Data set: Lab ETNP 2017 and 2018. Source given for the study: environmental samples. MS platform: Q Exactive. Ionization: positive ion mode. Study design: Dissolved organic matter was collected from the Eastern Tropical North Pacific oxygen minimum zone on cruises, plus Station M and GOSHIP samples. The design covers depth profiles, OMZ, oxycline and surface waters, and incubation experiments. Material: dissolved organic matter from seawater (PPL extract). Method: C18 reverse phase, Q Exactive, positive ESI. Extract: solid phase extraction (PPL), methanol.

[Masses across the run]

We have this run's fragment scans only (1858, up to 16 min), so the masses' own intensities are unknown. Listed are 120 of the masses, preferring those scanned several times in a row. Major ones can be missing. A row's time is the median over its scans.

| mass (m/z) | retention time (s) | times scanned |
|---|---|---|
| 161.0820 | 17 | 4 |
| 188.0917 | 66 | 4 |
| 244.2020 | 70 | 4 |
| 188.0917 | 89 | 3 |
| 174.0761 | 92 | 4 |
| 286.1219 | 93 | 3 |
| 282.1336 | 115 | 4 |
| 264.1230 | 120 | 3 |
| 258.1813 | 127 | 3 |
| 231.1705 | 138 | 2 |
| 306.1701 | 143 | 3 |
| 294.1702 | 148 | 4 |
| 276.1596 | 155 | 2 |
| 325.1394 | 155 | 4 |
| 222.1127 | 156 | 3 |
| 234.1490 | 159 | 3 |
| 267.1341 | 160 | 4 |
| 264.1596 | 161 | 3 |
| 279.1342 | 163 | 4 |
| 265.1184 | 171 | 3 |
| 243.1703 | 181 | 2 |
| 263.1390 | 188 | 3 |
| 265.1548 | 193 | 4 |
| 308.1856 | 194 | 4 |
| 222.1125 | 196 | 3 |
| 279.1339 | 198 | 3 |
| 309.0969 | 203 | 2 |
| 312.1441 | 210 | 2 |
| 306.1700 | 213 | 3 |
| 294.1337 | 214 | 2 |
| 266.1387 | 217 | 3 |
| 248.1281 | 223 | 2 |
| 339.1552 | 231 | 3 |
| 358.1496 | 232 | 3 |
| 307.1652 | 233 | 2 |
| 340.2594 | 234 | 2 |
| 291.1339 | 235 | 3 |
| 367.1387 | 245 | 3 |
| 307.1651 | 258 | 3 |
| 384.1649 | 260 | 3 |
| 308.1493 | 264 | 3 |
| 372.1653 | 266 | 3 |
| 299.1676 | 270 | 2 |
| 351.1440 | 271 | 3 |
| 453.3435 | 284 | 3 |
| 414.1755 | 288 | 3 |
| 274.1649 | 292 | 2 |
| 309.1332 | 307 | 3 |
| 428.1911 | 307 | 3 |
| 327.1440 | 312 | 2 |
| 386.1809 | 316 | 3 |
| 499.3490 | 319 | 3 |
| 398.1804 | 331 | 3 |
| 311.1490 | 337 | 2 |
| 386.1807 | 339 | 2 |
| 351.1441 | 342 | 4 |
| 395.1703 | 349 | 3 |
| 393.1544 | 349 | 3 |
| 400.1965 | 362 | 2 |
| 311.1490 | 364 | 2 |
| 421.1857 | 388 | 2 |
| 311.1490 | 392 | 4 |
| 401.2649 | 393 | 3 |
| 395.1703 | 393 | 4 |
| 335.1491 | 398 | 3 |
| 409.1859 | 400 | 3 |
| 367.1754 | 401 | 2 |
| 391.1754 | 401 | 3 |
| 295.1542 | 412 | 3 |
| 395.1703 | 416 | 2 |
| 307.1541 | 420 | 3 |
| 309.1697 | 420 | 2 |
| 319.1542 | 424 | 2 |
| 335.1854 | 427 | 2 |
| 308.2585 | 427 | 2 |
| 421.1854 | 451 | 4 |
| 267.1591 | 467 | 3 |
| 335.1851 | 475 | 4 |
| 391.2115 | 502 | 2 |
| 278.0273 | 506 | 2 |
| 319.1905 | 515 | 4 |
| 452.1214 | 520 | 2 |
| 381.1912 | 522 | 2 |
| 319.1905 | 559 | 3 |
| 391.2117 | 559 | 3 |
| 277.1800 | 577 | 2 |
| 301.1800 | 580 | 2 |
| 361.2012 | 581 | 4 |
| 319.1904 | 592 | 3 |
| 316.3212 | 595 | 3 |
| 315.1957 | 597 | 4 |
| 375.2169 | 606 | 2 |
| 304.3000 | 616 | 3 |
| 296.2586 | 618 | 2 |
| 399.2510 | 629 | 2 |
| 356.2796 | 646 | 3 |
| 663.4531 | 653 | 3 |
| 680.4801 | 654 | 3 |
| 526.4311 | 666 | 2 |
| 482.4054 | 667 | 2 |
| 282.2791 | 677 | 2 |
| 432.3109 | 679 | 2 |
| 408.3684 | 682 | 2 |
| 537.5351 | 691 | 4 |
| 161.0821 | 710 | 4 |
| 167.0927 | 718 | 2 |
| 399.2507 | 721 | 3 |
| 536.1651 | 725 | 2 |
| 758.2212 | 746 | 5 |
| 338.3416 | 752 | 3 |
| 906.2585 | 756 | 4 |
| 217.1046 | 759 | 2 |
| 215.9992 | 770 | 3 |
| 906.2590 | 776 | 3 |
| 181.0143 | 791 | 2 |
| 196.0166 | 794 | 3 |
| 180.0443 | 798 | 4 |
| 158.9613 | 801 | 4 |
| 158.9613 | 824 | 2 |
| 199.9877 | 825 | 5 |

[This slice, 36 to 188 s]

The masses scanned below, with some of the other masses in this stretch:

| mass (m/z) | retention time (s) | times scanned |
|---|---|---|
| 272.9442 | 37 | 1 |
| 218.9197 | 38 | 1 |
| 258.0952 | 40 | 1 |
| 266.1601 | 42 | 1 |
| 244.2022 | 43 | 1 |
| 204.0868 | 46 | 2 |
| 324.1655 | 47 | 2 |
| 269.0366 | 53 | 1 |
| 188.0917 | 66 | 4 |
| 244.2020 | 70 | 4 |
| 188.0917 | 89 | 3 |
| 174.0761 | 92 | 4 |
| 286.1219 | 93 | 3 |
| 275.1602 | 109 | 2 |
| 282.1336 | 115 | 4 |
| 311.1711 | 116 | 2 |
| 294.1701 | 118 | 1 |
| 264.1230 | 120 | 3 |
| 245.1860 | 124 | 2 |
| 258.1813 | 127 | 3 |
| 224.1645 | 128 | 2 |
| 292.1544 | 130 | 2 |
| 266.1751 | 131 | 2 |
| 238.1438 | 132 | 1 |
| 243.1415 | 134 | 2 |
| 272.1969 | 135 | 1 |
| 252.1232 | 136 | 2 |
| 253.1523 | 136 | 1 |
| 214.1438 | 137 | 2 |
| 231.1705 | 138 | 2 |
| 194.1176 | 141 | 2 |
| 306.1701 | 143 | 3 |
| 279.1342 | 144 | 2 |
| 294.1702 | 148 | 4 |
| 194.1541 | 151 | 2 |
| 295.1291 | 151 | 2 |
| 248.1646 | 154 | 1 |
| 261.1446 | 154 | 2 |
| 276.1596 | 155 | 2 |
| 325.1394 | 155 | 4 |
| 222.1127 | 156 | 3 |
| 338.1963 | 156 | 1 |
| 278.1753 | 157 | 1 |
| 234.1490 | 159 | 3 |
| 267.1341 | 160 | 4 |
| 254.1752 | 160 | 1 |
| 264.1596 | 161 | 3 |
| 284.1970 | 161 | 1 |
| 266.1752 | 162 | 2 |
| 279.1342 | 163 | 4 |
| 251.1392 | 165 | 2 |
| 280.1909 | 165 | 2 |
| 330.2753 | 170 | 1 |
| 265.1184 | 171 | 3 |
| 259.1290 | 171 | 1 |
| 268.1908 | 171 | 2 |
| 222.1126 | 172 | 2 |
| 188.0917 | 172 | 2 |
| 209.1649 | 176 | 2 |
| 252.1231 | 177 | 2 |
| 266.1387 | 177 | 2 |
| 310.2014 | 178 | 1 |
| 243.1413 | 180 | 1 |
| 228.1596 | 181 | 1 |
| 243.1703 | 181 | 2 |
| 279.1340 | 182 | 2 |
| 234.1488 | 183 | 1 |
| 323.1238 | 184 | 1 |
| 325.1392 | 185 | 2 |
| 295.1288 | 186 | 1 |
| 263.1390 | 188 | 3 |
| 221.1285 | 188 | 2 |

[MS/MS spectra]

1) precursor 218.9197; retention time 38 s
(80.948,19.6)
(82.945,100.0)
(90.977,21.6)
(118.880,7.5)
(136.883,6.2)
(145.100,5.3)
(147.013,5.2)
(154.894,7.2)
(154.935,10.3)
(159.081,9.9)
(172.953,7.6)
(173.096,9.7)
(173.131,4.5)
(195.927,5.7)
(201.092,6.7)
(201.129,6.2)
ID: Reads as inorganic or metal-containing ion. This scan alone may not settle the call. Confidence 0.78.

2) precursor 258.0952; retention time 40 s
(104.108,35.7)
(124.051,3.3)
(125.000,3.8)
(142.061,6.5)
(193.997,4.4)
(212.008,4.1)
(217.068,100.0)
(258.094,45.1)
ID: Likely Methyl 2-acetamido-2-deoxy-glucopyranoside, COC1OC(CO)C(O)C(O)C1NC(C)=O or a close isomer (C9H17NO6, [M+Na]+). This ion alone may not settle the call. Confidence 0.71.

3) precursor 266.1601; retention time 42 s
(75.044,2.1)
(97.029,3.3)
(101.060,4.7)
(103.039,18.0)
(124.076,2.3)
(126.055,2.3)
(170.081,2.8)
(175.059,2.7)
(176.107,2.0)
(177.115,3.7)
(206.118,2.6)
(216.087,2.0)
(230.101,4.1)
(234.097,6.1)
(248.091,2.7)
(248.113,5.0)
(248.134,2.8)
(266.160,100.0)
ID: Ion formula probably C11H24NO6+. The call may need more than this one scan. Confidence 0.63.

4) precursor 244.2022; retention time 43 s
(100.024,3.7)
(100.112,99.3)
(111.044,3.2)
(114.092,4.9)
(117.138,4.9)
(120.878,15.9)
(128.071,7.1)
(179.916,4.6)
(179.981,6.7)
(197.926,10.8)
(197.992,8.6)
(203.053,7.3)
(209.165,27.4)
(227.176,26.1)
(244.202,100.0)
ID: Losses from the precursor: NH3 to 227.176, H2O + NH3 to 209.165. C12H26N3O2+; most likely C12H25N3O2 as [M+H]+. No structure assigned. Confidence 0.85.
Possible structures for C12H25N3O2 [M+H]+ (probability): N'-(6-aminohexyl)hexanediamide, NCCCCCCNC(=O)CCCCC(N)=O: 0.27; not listed: 0.73

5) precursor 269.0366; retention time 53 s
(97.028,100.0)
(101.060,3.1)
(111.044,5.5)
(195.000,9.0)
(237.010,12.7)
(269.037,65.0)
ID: Losses from the precursor: CH4O to 237.010. Formula candidates: C16H10ClO2+ 0.50; C15H10O3P+ 0.14. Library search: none.

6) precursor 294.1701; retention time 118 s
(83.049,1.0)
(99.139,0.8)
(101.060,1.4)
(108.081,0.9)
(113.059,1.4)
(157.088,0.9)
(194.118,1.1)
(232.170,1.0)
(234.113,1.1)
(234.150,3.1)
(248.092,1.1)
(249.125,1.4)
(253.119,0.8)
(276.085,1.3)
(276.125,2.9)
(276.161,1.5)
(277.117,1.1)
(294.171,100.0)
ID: Losses from the precursor: C2H4O2 to 234.150. Ion formula probably C16H24NO4+.

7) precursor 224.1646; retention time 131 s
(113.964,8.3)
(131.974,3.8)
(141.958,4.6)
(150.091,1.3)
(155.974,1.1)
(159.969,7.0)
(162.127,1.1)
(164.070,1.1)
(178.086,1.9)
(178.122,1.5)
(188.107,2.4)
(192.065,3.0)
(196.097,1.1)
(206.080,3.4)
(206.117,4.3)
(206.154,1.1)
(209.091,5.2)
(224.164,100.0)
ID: Losses from the precursor: H2O to 206.154, C2H6O to 178.122. Ion formula probably C13H22NO2+. This scan alone may not settle the call.

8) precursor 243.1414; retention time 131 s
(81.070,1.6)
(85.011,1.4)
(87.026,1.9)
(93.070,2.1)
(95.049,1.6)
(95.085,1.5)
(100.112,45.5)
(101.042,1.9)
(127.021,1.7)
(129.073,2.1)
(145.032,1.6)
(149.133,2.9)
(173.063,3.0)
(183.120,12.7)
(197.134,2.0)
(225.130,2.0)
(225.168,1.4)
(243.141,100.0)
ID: Losses from the precursor: C2H4O2 to 183.120. Peaks explained: 183.120 C11H19S+, 173.063 C8H13O2S+. Ion formula probably C13H23O2S+.

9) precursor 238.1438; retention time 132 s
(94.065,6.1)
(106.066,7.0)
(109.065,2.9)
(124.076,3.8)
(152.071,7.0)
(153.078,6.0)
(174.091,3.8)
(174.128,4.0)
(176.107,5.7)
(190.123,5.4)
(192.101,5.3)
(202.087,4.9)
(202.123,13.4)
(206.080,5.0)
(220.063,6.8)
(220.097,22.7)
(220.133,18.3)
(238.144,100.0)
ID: Losses from the precursor: H2O to 220.133, 2 H2O to 202.123, C2H6O to 192.101, CH2O2 + H2O to 174.128. Composition C13H20NO3+; not identified further. Confidence 1.00.

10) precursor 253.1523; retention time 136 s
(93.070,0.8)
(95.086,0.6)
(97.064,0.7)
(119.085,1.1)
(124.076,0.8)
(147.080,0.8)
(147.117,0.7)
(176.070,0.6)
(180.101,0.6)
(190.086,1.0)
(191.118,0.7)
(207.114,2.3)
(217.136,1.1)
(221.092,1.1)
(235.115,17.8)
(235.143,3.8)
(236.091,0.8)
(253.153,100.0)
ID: Composition C11H22N2NaO3+; not identified further. This ion alone may not settle the call.

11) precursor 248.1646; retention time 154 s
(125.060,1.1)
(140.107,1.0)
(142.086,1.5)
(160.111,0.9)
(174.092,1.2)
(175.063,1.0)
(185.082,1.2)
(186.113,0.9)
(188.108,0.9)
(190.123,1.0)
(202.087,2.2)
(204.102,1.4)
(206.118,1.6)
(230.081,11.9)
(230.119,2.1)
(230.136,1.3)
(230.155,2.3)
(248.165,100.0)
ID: Losses from the precursor: H2O to 230.155, C3H6 to 206.118. Peaks explained: 230.155 C15H20NO+, 206.118 C12H16NO2+, 204.102 C12H14NO2+, 174.092 C11H12NO+, 142.086 C7H12NO2+, 125.060 C7H9O2+. Composition C15H22NO2+; not identified further.

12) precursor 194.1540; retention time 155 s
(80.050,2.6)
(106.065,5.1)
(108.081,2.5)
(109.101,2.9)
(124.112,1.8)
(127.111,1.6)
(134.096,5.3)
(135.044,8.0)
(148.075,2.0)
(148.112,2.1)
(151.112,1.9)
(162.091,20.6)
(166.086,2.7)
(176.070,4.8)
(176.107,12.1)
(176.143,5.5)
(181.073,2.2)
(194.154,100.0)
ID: Losses from the precursor: H2O to 176.143, C2H6O to 148.112. C12H20NO+; most likely C12H19NO as [M+H]+. No structure assigned.

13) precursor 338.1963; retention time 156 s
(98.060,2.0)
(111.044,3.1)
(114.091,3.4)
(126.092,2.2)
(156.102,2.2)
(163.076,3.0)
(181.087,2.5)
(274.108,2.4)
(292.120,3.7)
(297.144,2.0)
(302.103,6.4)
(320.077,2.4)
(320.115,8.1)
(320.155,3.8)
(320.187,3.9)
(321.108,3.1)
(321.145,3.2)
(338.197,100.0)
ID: Ion formula probably C18H28NO5+. This ion alone may not settle the call.

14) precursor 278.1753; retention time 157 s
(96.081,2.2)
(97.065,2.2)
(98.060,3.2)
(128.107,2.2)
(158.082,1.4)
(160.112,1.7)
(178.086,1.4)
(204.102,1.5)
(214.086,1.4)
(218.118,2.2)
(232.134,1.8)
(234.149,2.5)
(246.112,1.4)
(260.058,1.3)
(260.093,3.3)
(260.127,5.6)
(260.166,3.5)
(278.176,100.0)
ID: Losses from the precursor: C2H6O to 232.134. Ion formula probably C16H24NO3+. Confidence 0.84.

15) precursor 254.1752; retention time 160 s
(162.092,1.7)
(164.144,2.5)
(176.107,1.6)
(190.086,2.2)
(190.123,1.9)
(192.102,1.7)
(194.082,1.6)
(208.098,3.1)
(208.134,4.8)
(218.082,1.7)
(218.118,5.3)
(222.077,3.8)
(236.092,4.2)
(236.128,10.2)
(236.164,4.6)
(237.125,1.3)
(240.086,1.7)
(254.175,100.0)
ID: Losses from the precursor: H2O to 236.164, C2H6O to 208.134. Ion formula probably C14H24NO3+. This scan alone may not settle the call.

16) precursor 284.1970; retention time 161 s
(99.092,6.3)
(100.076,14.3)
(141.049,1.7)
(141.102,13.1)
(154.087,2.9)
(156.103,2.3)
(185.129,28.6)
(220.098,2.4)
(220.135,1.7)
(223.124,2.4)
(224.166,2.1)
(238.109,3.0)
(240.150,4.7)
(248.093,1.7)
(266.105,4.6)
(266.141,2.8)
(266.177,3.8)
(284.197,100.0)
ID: Fragments: 185.129 C9H17N2O2+, 141.102 C7H13N2O+, 100.076 C5H10NO+, 99.092 C5H11N2+. C14H26N3O3+; most likely C14H25N3O3 as [M+H]+. No structure assigned. Confidence 0.84.

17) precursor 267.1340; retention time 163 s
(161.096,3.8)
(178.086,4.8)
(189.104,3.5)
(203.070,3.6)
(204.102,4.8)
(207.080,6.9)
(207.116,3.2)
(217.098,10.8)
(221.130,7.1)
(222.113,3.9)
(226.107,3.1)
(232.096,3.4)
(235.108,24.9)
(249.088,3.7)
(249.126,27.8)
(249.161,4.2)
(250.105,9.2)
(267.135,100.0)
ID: Losses from the precursor: CH4O to 235.108, H2O + NH3 to 232.096, CH3NO to 222.113. Peaks explained: 235.108 C12H15N2O3+, 222.113 C12H16NO3+, 204.102 C12H14NO2+, 203.070 C12H11O3+, 178.086 C10H12NO2+, 161.096 C11H13O+. Composition C13H19N2O4+; not identified further.

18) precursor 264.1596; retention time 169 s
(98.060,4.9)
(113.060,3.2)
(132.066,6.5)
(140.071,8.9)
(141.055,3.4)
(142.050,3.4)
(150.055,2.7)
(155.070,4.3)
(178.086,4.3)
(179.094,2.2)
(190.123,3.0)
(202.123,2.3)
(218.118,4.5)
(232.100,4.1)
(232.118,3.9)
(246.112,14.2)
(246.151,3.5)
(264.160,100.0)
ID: Losses from the precursor: C2H6O to 218.118. Ion formula probably C15H22NO3+. Confidence 0.72.

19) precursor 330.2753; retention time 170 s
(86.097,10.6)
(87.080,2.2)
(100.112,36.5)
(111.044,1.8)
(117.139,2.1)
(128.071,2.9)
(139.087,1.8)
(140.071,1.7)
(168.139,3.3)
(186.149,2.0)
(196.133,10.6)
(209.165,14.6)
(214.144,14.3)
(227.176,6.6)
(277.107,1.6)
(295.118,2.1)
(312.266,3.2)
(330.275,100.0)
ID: C17H36N3O3+; most likely C17H35N3O3 as [M+H]+. No structure assigned. Confidence 0.87.

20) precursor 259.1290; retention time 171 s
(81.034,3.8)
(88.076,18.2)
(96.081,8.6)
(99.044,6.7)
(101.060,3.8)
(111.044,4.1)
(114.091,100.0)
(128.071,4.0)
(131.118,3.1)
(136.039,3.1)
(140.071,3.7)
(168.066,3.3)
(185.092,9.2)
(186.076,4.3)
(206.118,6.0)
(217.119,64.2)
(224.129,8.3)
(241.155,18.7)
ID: Ion formula probably C11H19N2O5+. Confidence 0.69.

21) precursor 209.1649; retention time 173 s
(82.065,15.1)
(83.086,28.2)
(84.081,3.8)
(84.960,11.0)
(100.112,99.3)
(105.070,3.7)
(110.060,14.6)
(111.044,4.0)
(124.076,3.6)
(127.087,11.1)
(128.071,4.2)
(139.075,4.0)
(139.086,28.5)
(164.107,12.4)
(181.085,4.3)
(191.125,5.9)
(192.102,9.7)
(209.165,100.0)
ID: Composition C12H21N2O+; not identified further. May be an in-source fragment. Confidence 1.00.

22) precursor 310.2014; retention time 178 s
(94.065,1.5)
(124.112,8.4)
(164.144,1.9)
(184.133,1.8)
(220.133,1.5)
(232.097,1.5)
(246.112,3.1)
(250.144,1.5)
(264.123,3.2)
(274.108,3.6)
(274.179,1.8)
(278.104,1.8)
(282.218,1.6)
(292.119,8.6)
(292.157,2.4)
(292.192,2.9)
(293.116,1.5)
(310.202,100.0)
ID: Losses from the precursor: H2O to 292.192, 2 H2O to 274.179, C6H10O4 to 164.144. Ion formula probably C17H28NO4+. This scan alone may not settle the call.

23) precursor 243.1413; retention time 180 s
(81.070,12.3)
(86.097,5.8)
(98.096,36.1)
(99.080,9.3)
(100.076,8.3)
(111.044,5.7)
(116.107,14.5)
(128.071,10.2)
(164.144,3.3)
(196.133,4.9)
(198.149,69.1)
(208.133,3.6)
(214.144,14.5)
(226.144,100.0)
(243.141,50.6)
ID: Low-mass fragments fit 116.107 C6H14NO+, 100.076 C5H10NO+, 99.080 C6H11O+, 86.097 C5H12N+, 81.070 C6H9+. No confident formula. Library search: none.

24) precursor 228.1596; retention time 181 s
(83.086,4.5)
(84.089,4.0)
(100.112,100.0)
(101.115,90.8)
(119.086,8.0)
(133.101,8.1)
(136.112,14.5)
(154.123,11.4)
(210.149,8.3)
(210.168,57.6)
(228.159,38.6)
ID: Composition C12H22NO3+; not identified further. This scan alone may not settle the call.

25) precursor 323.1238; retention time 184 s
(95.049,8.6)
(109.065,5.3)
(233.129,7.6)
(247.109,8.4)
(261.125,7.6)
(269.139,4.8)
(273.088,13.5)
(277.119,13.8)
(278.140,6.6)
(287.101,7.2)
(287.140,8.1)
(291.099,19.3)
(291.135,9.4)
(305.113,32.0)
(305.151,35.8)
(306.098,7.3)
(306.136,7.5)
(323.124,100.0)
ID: Losses from the precursor: NH3 to 306.098, H2O to 305.113, CH2O2 to 277.119. Composition C15H19N2O6+; not identified further.

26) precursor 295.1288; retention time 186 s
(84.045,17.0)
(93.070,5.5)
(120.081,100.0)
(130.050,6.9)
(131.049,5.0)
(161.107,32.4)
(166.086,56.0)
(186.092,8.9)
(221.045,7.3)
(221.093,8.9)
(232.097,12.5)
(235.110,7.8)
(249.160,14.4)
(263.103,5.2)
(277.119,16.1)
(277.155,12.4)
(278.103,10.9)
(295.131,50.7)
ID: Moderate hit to Glutamylphenylalanine, C(=O)(CCC(N)C(=O)O)NC(Cc1ccccc1)C(=O)O; C14H18N2O5 as [M+H]+. The formula is firmer than the structure.

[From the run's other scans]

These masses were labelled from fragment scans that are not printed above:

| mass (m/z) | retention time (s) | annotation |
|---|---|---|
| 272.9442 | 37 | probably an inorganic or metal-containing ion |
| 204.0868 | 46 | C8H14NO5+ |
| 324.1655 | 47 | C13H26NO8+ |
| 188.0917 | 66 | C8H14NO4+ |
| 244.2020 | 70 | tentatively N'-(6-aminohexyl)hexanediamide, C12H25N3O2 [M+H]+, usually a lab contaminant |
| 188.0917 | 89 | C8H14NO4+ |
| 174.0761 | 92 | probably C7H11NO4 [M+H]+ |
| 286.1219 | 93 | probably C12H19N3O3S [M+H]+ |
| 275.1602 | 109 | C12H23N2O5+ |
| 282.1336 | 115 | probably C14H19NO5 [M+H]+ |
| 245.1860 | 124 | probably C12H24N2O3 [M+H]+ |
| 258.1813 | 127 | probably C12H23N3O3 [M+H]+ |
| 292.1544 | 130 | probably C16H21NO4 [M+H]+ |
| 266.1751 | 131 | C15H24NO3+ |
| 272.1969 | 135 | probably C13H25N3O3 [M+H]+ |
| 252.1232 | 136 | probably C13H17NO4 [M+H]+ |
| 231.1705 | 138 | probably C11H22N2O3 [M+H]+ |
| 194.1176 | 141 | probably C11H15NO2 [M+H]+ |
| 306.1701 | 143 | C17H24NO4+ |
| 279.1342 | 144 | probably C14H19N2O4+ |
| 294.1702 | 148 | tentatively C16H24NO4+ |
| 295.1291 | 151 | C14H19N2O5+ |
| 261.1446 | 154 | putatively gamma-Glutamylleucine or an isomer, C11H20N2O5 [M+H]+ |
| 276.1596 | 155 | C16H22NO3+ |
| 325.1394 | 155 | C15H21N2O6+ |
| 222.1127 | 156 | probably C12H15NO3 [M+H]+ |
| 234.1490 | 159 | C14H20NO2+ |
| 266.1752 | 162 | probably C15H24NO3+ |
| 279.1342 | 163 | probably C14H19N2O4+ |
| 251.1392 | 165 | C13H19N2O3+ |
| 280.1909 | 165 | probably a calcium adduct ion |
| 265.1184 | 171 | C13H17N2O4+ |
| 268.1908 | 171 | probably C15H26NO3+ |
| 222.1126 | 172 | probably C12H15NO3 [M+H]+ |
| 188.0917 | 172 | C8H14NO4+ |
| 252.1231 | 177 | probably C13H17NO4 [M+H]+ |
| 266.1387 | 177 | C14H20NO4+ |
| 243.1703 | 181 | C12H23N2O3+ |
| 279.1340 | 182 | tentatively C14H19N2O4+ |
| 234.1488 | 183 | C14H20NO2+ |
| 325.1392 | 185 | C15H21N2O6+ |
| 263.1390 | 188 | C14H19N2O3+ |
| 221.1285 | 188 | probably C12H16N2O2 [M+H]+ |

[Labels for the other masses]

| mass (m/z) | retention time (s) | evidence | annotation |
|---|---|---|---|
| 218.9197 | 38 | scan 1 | probably an inorganic or metal-containing ion |
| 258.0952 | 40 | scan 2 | likely Methyl 2-acetamido-2-deoxy-glucopyranoside or an isomer, C9H17NO6 [M+Na]+ |
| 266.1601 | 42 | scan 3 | tentatively C11H24NO6+ |
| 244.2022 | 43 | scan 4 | probably C12H25N3O2 [M+H]+ |
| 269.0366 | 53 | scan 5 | unlabelled |
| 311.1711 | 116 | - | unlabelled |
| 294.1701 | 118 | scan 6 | tentatively C16H24NO4+ |
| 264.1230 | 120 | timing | probably [M+H-H2O]+ of the molecule that gives 282.1336 (C14H19NO5) |
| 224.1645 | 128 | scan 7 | tentatively C13H22NO2+ |
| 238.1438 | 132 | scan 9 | C13H20NO3+ |
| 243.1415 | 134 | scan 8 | tentatively C13H23O2S+ |
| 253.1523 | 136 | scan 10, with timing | probably [M+Na]+ of the molecule that gives 231.1705 (C11H22N2O3) |
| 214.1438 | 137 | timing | probably [M+H-NH3]+ of the molecule that gives 231.1705 (C11H22N2O3) |
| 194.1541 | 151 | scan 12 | probably C12H19NO [M+H]+ |
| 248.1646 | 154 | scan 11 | probably C15H22NO2+ |
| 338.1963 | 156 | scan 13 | tentatively C18H28NO5+ |
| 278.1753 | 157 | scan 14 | tentatively C16H24NO3+ |
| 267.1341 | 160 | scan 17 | probably C13H19N2O4+ |
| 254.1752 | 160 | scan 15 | tentatively C14H24NO3+ |
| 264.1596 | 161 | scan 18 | tentatively C15H22NO3+ |
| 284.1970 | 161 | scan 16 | probably C14H25N3O3 [M+H]+ |
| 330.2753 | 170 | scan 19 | probably C17H35N3O3 [M+H]+ |
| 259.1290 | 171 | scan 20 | tentatively C11H19N2O5+ |
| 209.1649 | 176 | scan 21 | C12H21N2O+ |
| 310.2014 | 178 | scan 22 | tentatively C17H28NO4+ |
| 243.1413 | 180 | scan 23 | unlabelled |
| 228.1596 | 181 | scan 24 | probably C12H22NO3+ |
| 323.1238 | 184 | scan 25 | probably C15H19N2O6+ |
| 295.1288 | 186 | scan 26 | tentatively Glutamylphenylalanine or an isomer, C14H18N2O5 [M+H]+ |

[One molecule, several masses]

- At 115 s, 2 masses probably come from one molecule, C14H19NO5: 282.1336 [M+H]+ and 264.1230 [M+H-H2O]+.
- At 138 s, 3 masses probably come from one molecule, C11H22N2O3: 231.1705 [M+H]+, 253.1523 [M+Na]+ and 214.1438 [M+H-NH3]+.